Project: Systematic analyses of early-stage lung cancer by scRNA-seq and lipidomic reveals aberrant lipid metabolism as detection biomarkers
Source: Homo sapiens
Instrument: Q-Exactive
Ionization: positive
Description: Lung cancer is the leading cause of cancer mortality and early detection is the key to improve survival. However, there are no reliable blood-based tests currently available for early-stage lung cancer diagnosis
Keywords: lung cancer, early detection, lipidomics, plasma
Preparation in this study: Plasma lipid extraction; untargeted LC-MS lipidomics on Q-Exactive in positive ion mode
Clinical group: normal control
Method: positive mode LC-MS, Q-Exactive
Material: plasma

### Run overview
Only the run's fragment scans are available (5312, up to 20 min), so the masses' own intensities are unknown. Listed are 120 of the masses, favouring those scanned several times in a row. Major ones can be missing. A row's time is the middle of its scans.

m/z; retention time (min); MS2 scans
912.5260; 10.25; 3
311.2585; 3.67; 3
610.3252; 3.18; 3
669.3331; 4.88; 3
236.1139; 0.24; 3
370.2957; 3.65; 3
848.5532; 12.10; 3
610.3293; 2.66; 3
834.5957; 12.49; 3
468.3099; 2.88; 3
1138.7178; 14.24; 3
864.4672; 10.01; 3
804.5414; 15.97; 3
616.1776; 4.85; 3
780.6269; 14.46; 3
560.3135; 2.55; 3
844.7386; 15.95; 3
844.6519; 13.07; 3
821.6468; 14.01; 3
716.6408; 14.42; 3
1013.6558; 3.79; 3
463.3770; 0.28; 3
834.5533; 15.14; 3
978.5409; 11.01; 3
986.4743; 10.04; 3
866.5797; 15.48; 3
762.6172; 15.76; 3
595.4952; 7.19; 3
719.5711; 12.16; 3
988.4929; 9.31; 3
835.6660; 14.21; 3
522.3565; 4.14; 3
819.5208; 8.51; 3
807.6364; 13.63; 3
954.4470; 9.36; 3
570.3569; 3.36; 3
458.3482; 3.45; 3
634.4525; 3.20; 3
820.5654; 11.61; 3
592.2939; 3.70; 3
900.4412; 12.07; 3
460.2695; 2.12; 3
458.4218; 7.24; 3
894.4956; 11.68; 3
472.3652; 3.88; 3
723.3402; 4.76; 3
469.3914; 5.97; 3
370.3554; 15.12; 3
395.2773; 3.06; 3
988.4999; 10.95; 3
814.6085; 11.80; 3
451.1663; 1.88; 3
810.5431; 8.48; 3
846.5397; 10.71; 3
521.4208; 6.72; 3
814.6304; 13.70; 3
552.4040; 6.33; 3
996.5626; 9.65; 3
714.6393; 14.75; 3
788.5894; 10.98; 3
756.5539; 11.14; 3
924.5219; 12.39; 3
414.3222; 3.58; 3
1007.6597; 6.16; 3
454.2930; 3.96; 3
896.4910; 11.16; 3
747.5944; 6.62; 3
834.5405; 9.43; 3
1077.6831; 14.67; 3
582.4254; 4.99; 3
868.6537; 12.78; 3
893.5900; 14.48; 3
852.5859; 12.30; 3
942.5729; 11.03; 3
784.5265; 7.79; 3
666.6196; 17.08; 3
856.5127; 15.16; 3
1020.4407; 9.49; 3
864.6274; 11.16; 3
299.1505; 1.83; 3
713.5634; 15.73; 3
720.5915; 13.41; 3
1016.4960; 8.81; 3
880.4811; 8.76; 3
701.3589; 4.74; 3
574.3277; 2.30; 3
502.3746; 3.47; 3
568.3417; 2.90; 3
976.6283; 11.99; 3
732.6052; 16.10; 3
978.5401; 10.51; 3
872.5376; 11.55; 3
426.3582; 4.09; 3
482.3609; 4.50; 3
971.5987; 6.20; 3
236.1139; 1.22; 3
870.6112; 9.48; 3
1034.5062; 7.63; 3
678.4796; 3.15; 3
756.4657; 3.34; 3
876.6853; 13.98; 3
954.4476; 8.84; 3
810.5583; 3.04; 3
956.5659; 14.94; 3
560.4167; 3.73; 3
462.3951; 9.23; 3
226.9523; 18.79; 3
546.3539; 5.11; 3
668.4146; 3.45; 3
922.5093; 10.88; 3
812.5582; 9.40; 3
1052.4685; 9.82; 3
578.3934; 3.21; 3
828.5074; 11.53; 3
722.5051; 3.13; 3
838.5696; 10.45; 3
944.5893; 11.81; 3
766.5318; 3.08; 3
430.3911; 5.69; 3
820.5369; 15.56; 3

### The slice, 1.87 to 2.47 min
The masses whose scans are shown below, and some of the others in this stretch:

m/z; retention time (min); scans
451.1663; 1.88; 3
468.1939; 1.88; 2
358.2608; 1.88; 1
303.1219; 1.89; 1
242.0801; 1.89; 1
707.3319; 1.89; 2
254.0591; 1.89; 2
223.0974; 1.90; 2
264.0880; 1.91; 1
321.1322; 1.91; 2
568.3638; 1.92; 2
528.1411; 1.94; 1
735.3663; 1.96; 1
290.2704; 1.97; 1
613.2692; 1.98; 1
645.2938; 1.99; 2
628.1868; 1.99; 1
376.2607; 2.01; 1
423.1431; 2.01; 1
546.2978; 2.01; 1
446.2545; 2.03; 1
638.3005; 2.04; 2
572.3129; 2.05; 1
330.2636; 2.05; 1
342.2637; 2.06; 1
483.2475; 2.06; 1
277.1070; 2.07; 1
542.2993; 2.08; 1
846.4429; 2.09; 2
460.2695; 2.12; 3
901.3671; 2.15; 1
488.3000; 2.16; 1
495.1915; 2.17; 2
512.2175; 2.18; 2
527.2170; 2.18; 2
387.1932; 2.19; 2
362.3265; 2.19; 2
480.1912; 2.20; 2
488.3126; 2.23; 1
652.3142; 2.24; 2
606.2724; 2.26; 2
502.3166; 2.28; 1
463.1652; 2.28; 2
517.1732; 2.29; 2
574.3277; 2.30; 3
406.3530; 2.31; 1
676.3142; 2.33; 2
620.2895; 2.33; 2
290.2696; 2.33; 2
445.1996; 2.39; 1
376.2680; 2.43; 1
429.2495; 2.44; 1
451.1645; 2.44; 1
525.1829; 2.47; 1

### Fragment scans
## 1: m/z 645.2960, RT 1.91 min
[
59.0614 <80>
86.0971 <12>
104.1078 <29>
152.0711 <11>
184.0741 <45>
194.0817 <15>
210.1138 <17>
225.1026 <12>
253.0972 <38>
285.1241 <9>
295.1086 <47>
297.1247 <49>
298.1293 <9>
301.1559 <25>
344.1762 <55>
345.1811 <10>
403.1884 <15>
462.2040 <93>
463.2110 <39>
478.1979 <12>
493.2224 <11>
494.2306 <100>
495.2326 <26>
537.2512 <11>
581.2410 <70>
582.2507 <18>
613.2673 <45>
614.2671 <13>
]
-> Small ions: 104.1078 C5H14NO+, 86.0971 C5H12N+, 59.0614 C2H7N2+. Commonly read as 104.1078 (choline), though other structures fit.

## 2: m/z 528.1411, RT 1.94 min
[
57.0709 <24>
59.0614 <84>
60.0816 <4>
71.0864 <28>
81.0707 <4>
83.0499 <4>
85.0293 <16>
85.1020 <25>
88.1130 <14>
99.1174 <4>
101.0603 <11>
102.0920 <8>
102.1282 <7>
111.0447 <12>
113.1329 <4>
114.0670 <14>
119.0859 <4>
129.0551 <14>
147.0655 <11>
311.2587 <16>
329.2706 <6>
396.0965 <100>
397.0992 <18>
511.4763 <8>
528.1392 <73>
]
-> Small ions: 102.1282 C6H16N+, 88.1130 C5H14N+, 85.1020 C6H13+, 85.0293 C4H5O2+, 71.0864 C5H11+, 59.0614 C2H7N2+, 57.0709 C4H9+. Commonly read as 85.0293 (the acylcarnitine marker), though other structures fit.

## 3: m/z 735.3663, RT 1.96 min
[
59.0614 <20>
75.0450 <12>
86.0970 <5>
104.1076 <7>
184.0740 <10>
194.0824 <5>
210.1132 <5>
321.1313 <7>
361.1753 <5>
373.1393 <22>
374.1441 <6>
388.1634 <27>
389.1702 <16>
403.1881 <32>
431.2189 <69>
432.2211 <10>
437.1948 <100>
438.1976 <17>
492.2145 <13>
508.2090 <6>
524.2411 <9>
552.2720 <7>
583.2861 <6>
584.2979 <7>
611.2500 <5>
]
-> Small ions: 104.1076 C5H14NO+, 86.0970 C5H12N+, 75.0450 C3H7O2+, 59.0614 C2H7N2+.

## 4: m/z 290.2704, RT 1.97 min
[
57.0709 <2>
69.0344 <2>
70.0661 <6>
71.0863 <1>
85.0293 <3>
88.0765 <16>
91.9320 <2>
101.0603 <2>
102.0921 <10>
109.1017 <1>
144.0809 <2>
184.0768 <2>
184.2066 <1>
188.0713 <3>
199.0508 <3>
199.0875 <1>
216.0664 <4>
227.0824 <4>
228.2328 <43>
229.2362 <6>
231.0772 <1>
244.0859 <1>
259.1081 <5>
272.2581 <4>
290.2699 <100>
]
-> Tentatively 2-[decyl-[2-(2-hydroxyethoxy)ethyl]amino]ethanol, CCCCCCCCCCN(CCO)CCOCCO or a related isomer (C16H35NO3, [M+H]+). Confidence 0.64. Class: Organonitrogen compounds.
Annotated peaks:
- 57.0709 C4H9+
- 69.0344 C4H5O+
- 70.0661 C4H8N+
- 85.0293 C4H5O2+
- 88.0765 C4H10NO+
- 102.0921 C5H12NO+ (loss of C11H24O2)
- 228.2328 C14H30NO+ (loss of C2H6O2)
- 290.2699 C16H36NO3+ precursor

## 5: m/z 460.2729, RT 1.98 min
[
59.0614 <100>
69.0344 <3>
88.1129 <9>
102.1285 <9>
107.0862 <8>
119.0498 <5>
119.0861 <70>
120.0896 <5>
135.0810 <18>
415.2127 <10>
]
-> Small ions: 119.0861 C9H11+, 107.0862 C8H11+, 102.1285 C6H16N+, 88.1129 C5H14N+, 59.0614 C2H7N2+. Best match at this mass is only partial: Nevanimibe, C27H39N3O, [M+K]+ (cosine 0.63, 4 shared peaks).

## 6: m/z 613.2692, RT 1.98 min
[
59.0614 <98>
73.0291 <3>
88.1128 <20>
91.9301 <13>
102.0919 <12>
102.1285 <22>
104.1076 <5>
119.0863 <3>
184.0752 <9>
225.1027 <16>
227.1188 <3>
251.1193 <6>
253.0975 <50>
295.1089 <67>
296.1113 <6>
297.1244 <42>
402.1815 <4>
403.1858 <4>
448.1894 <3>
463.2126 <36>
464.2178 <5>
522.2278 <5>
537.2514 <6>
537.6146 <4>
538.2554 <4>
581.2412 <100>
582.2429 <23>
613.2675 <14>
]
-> Likely formula C34H36N4O7 ([M+H]+, ion C34H37N4O7+). Confidence 0.78. Class: Tetrapyrroles and derivatives.
Annotated peaks:
- 59.0614 C2H7N2+
- 88.1128 C5H14N+
- 102.0919 C5H12NO+
- 102.1285 C6H16N+
- 104.1076 C5H14NO+
- 225.1027 C14H13N2O+
- 251.1193 C16H15N2O+
- 253.0975 C15H13N2O2+
- 295.1089 C17H15N2O3+
- 297.1244 C17H17N2O3+
- 403.1858 C28H23N2O+
- 463.2126 C28H31O6+ (loss of C6H6N4O)
- 537.2514 C32H33N4O4+ (loss of C2H4O3)
- 581.2412 C33H33N4O6+ (loss of CH4O)
- 613.2675 C34H37N4O7+ precursor

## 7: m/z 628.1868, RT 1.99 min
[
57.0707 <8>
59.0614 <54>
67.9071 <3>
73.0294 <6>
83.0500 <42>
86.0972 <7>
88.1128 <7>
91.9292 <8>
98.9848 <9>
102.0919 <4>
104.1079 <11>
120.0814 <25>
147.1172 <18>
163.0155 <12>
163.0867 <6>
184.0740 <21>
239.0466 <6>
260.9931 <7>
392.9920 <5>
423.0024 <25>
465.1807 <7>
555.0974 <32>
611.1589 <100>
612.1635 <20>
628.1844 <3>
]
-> Small ions: 120.0814 C8H10N+, 104.1079 C5H14NO+, 88.1128 C5H14N+, 86.0972 C5H12N+, 73.0294 C3H5O2+, 59.0614 C2H7N2+, 57.0707 C4H9+. Commonly read as 120.0814 (phenylalanine immonium), though other structures fit.

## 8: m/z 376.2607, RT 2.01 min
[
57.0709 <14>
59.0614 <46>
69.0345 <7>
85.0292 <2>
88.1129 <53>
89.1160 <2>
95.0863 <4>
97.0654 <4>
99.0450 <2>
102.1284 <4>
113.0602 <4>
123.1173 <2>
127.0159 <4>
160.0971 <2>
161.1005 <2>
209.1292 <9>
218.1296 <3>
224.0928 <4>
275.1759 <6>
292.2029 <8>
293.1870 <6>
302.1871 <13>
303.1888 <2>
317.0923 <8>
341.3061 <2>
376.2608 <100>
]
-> Likely formula C21H33N3O3 ([M+H]+, ion C21H34N3O3+). A better scan would help confirm this. Confidence 0.72.
Structure candidates for C21H33N3O3 [M+H]+, most likely first:
- CC(C)(C)C(=O)Nc1cc(NC(=O)C(C)(C)C)cc(NC(=O)C(C)(C)C)c1, p=0.29
- CC(C)(C)C(=O)c1c(N)c(C(=O)C(C)(C)C)c(N)c(C(=O)C(C)(C)C)c1N, p=0.06
- CC(C)(C)C(=O)Nc1cccc(NC(=O)C(C)(C)C)c1NC(=O)C(C)(C)C, p=0.04
- CC(C)CC(=O)Nc1cc(NC(=O)C(C)(C)C)cc(NC(=O)C(C)(C)C)c1, p=0.03
- something else, p=0.58
Annotated peaks:
- 57.0709 C4H9+
- 59.0614 C2H7N2+
- 69.0345 C4H5O+
- 88.1129 C5H14N+
- 95.0863 C7H11+
- 97.0654 C6H9O+
- 102.1284 C6H16N+
- 113.0602 C6H9O2+
- 209.1292 C11H17N2O2+ (loss of C10H17NO)
- 218.1296 C12H16N3O+ (loss of C9H18O2)
- 275.1759 C16H23N2O2+ (loss of C5H11NO)
- 292.2029 C16H26N3O2+ (loss of C5H8O)
- 293.1870 C16H25N2O3+ (loss of C5H9N)
- 302.1871 C17H24N3O2+ (loss of C4H10O)
- 376.2608 C21H34N3O3+ precursor

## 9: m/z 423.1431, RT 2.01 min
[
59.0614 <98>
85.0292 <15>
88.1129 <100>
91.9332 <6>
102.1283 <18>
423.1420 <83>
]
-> Tentative composition C22H24NaO7+. Another ion of the same compound would help confirm this. Much of the strong signal is not assigned to this ion.

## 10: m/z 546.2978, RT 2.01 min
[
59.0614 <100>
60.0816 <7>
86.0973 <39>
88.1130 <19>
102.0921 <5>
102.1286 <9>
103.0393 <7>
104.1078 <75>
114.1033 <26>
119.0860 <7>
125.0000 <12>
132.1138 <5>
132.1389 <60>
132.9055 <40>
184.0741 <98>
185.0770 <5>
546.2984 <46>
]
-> Small ions: 132.1389 C7H18NO+, 132.1138 C5H14N3O+, 119.0860 C9H11+, 104.1078 C5H14NO+, 103.0393 C4H7O3+, 102.1286 C6H16N+, 88.1130 C5H14N+, 86.0973 C5H12N+, 60.0816 C3H10N+, 59.0614 C2H7N2+. Commonly read as 104.1078 (choline), though other structures fit.

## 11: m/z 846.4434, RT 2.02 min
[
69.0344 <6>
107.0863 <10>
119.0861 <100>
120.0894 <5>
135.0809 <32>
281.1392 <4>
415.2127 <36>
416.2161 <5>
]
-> Small ions: 119.0861 C9H11+, 107.0863 C8H11+.

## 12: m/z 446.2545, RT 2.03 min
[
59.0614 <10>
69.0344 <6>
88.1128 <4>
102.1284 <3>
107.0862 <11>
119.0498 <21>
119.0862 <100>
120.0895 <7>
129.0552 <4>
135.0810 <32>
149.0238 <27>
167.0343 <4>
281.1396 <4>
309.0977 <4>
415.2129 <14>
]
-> Likely formula C25H32O6 ([M+NH4]+, ion C25H36NO6+). A better scan would help confirm this. Confidence 0.81.
Structure candidates for C25H32O6 [M+NH4]+, most likely first:
- Cc1ccc(C2OC(C(O)CO)C3OC(c4ccc(C)c(C)c4)OC(C)C3O2)cc1C, p=0.11
- Cc1ccc(C2OC3COC(c4ccc(C(C)C)cc4)OC3C(C(O)CO)O2)cc1C, p=0.07
- Cc1ccc(C2OCC3OC(c4ccc(C(C)C)cc4)OC(C(O)CO)C3O2)cc1C, p=0.04
- something else, p=0.78
Annotated peaks:
- 69.0344 C4H5O+
- 107.0862 C8H11+
- 119.0498 C8H7O+
- 119.0862 C9H11+
- 135.0810 C9H11O+
- 149.0238 C8H5O3+
- 167.0343 C8H7O4+
- 281.1396 C15H21O5+ (loss of C10H15NO)
- 415.2129 C24H31O6+ (loss of CH5N)

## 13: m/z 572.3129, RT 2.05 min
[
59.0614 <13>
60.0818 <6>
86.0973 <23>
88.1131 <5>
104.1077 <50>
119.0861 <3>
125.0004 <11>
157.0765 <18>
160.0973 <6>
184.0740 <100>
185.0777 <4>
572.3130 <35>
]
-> Small ions: 104.1077 C5H14NO+, 88.1131 C5H14N+, 86.0973 C5H12N+, 60.0818 C3H10N+, 59.0614 C2H7N2+. Commonly read as 104.1077 (choline), though other structures fit.

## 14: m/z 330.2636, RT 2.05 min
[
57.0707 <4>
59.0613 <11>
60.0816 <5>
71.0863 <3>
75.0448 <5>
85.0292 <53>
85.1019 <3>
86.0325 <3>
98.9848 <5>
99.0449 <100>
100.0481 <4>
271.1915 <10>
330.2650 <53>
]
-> Lipid: CAR 11:0 (C18H35NO4, [M+H]+).
Annotated peaks:
- 60.0816 C3H10N+
- 75.0448 C3H7O2+
- 85.0292 C4H5O2+
- 99.0449 C5H7O2+
- 271.1915 C15H27O4+ (loss of C3H9N)
- 330.2650 C18H36NO4+ precursor

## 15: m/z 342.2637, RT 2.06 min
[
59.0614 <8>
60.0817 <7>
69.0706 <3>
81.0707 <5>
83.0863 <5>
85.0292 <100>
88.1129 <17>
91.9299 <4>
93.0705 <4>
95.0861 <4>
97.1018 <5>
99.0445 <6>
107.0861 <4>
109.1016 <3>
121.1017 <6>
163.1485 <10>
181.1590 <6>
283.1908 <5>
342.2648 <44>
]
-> CAR 12:1, C19H35NO4, [M+H]+; acylcarnitine by its class-specific fragments.
Annotated peaks:
- 60.0817 C3H10N+
- 81.0707 C6H9+
- 83.0863 C6H11+
- 85.0292 C4H5O2+
- 88.1129 C5H14N+
- 95.0861 C7H11+
- 97.1018 C7H13+
- 99.0445 C5H7O2+
- 121.1017 C9H13+
- 163.1485 C12H19+ (loss of C7H17NO4)
- 181.1590 C12H21O+ (loss of C7H15NO3)
- 283.1908 C16H27O4+ (loss of C3H9N)
- 342.2648 C19H36NO4+ precursor

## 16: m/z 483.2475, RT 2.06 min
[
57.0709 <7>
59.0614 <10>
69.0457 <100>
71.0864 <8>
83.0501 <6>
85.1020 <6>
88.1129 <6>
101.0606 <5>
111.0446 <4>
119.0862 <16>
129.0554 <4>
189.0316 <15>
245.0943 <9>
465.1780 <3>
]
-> Small ions: 119.0862 C9H11+, 88.1129 C5H14N+, 85.1020 C6H13+, 71.0864 C5H11+, 69.0457 C3H5N2+, 59.0614 C2H7N2+, 57.0709 C4H9+.

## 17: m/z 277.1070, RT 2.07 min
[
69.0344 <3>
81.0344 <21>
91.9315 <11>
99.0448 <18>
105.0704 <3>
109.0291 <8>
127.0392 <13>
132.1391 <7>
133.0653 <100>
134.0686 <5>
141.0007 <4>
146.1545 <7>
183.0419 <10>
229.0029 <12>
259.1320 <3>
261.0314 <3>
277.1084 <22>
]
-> The ion is C15H17O5+. Confidence 0.99.
Annotated peaks:
- 81.0344 C5H5O+ (loss of C10H12O4)
- 99.0448 C5H7O2+ (loss of C10H10O3)
- 109.0291 C6H5O2+ (loss of C9H12O3)
- 127.0392 C6H7O3+ (loss of C9H10O2)
- 133.0653 C9H9O+ (loss of C6H8O4)
- 277.1084 C15H17O5+ precursor

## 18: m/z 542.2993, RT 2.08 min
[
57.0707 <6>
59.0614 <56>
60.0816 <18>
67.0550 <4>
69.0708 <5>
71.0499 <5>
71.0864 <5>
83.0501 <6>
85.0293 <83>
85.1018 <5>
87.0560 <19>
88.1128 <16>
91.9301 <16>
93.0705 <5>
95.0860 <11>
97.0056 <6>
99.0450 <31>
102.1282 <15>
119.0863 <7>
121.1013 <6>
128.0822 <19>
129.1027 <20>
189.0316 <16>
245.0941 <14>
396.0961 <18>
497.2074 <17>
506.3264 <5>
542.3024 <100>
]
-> Small ions: 128.0822 C5H10N3O+, 119.0863 C9H11+, 102.1282 C6H16N+, 95.0860 C7H11+, 93.0705 C7H9+, 88.1128 C5H14N+, 87.0560 C3H7N2O+, 85.1018 C6H13+, 85.0293 C4H5O2+, 71.0864 C5H11+, 69.0708 C5H9+, 60.0816 C3H10N+, 59.0614 C2H7N2+, 57.0707 C4H9+. Commonly read as 85.0293 (the acylcarnitine marker), though other structures fit.

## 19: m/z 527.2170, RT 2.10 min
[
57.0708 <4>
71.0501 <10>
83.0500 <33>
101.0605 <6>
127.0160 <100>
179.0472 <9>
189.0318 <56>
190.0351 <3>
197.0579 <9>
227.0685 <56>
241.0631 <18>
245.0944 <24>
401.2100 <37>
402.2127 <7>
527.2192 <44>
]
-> Likely formula C22H40O10P2 ([M+H]+, ion C22H41O10P2+). Confidence 0.91.
Structure candidates for C22H40O10P2 [M+H]+, most likely first:
- COP(=O)(OC)OCC(CO)(CO)COP(=O)(OC)Oc1ccc(C(C)(C)C)cc1C(C)(C)C (in silico), p=0.13
- COP(=O)(OC)OCC(CO)(CO)COP(=O)(OC)Oc1c(C(C)(C)C)cccc1C(C)(C)C (in silico), p=0.04
- something else, p=0.83
Annotated peaks:
- 71.0501 C4H7O+
- 83.0500 C5H7O+
- 101.0605 C5H9O2+
- 127.0160 C2H8O4P+
- 179.0472 C6H12O4P+
- 189.0318 C7H10O4P+
- 197.0579 C6H14O5P+
- 227.0685 C7H16O6P+
- 241.0631 C11H14O4P+
- 245.0944 C11H18O4P+
- 401.2100 C20H34O6P+ (loss of C2H7O4P)
- 527.2192 C22H41O10P2+ precursor

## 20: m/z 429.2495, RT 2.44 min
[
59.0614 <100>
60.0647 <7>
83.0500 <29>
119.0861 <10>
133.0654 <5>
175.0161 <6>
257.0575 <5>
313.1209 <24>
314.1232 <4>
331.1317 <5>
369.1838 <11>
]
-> Tentative composition C23H33N4O4+. The call may need more than this one scan. Confidence 0.54.
Annotated peaks:
- 59.0614 C2H7N2+
- 83.0500 C5H7O+
- 119.0861 C9H11+
- 133.0654 C9H9O+
- 257.0575 C13H9N2O4+ (loss of C10H24N2)
- 313.1209 C17H17N2O4+ (loss of C6H16N2)
- 369.1838 C21H25N2O4+ (loss of C2H8N2)

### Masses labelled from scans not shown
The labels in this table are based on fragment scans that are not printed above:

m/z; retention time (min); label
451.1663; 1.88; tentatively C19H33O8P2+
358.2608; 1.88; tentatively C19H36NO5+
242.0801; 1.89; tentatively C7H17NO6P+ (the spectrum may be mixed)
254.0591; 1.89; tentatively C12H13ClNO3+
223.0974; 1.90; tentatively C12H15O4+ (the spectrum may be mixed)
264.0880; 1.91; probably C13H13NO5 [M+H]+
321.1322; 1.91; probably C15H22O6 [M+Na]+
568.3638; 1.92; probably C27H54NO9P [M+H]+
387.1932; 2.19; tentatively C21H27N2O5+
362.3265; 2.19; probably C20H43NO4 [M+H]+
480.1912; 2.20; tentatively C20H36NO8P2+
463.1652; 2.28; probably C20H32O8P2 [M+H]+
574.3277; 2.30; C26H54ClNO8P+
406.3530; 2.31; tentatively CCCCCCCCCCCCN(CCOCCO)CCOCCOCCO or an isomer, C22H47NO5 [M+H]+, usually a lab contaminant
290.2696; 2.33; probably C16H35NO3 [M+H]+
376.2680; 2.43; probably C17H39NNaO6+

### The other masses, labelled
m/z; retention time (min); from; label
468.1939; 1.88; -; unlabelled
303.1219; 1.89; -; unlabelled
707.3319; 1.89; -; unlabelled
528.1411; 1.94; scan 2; unlabelled
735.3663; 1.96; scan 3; unlabelled
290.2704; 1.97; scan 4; tentatively 2-[decyl-[2-(2-hydroxyethoxy)ethyl]amino]ethanol or an isomer, C16H35NO3 [M+H]+, usually a lab contaminant
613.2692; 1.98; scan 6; probably C34H36N4O7 [M+H]+
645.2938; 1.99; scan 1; unlabelled
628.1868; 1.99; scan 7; unlabelled
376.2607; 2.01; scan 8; probably C21H33N3O3 [M+H]+
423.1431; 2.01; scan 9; tentatively C22H24NaO7+ (the spectrum may be mixed)
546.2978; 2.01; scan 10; unlabelled
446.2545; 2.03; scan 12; probably C25H32O6 [M+NH4]+
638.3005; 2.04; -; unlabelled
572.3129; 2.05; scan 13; unlabelled
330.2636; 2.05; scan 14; CAR 11:0, C18H35NO4 [M+H]+
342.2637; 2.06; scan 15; CAR 12:1, C19H35NO4 [M+H]+
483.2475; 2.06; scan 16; unlabelled
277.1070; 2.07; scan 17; C15H17O5+
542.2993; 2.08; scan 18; unlabelled
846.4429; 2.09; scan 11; unlabelled
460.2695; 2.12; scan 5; unlabelled
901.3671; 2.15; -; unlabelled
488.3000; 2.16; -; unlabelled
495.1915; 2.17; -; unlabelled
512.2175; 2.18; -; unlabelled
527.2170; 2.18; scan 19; probably C22H40O10P2 [M+H]+
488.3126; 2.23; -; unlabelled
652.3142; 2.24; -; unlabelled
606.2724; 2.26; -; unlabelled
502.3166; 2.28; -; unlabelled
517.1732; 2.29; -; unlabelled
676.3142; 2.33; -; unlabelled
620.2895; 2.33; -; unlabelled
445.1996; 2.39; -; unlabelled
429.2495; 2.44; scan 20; tentatively C23H33N4O4+
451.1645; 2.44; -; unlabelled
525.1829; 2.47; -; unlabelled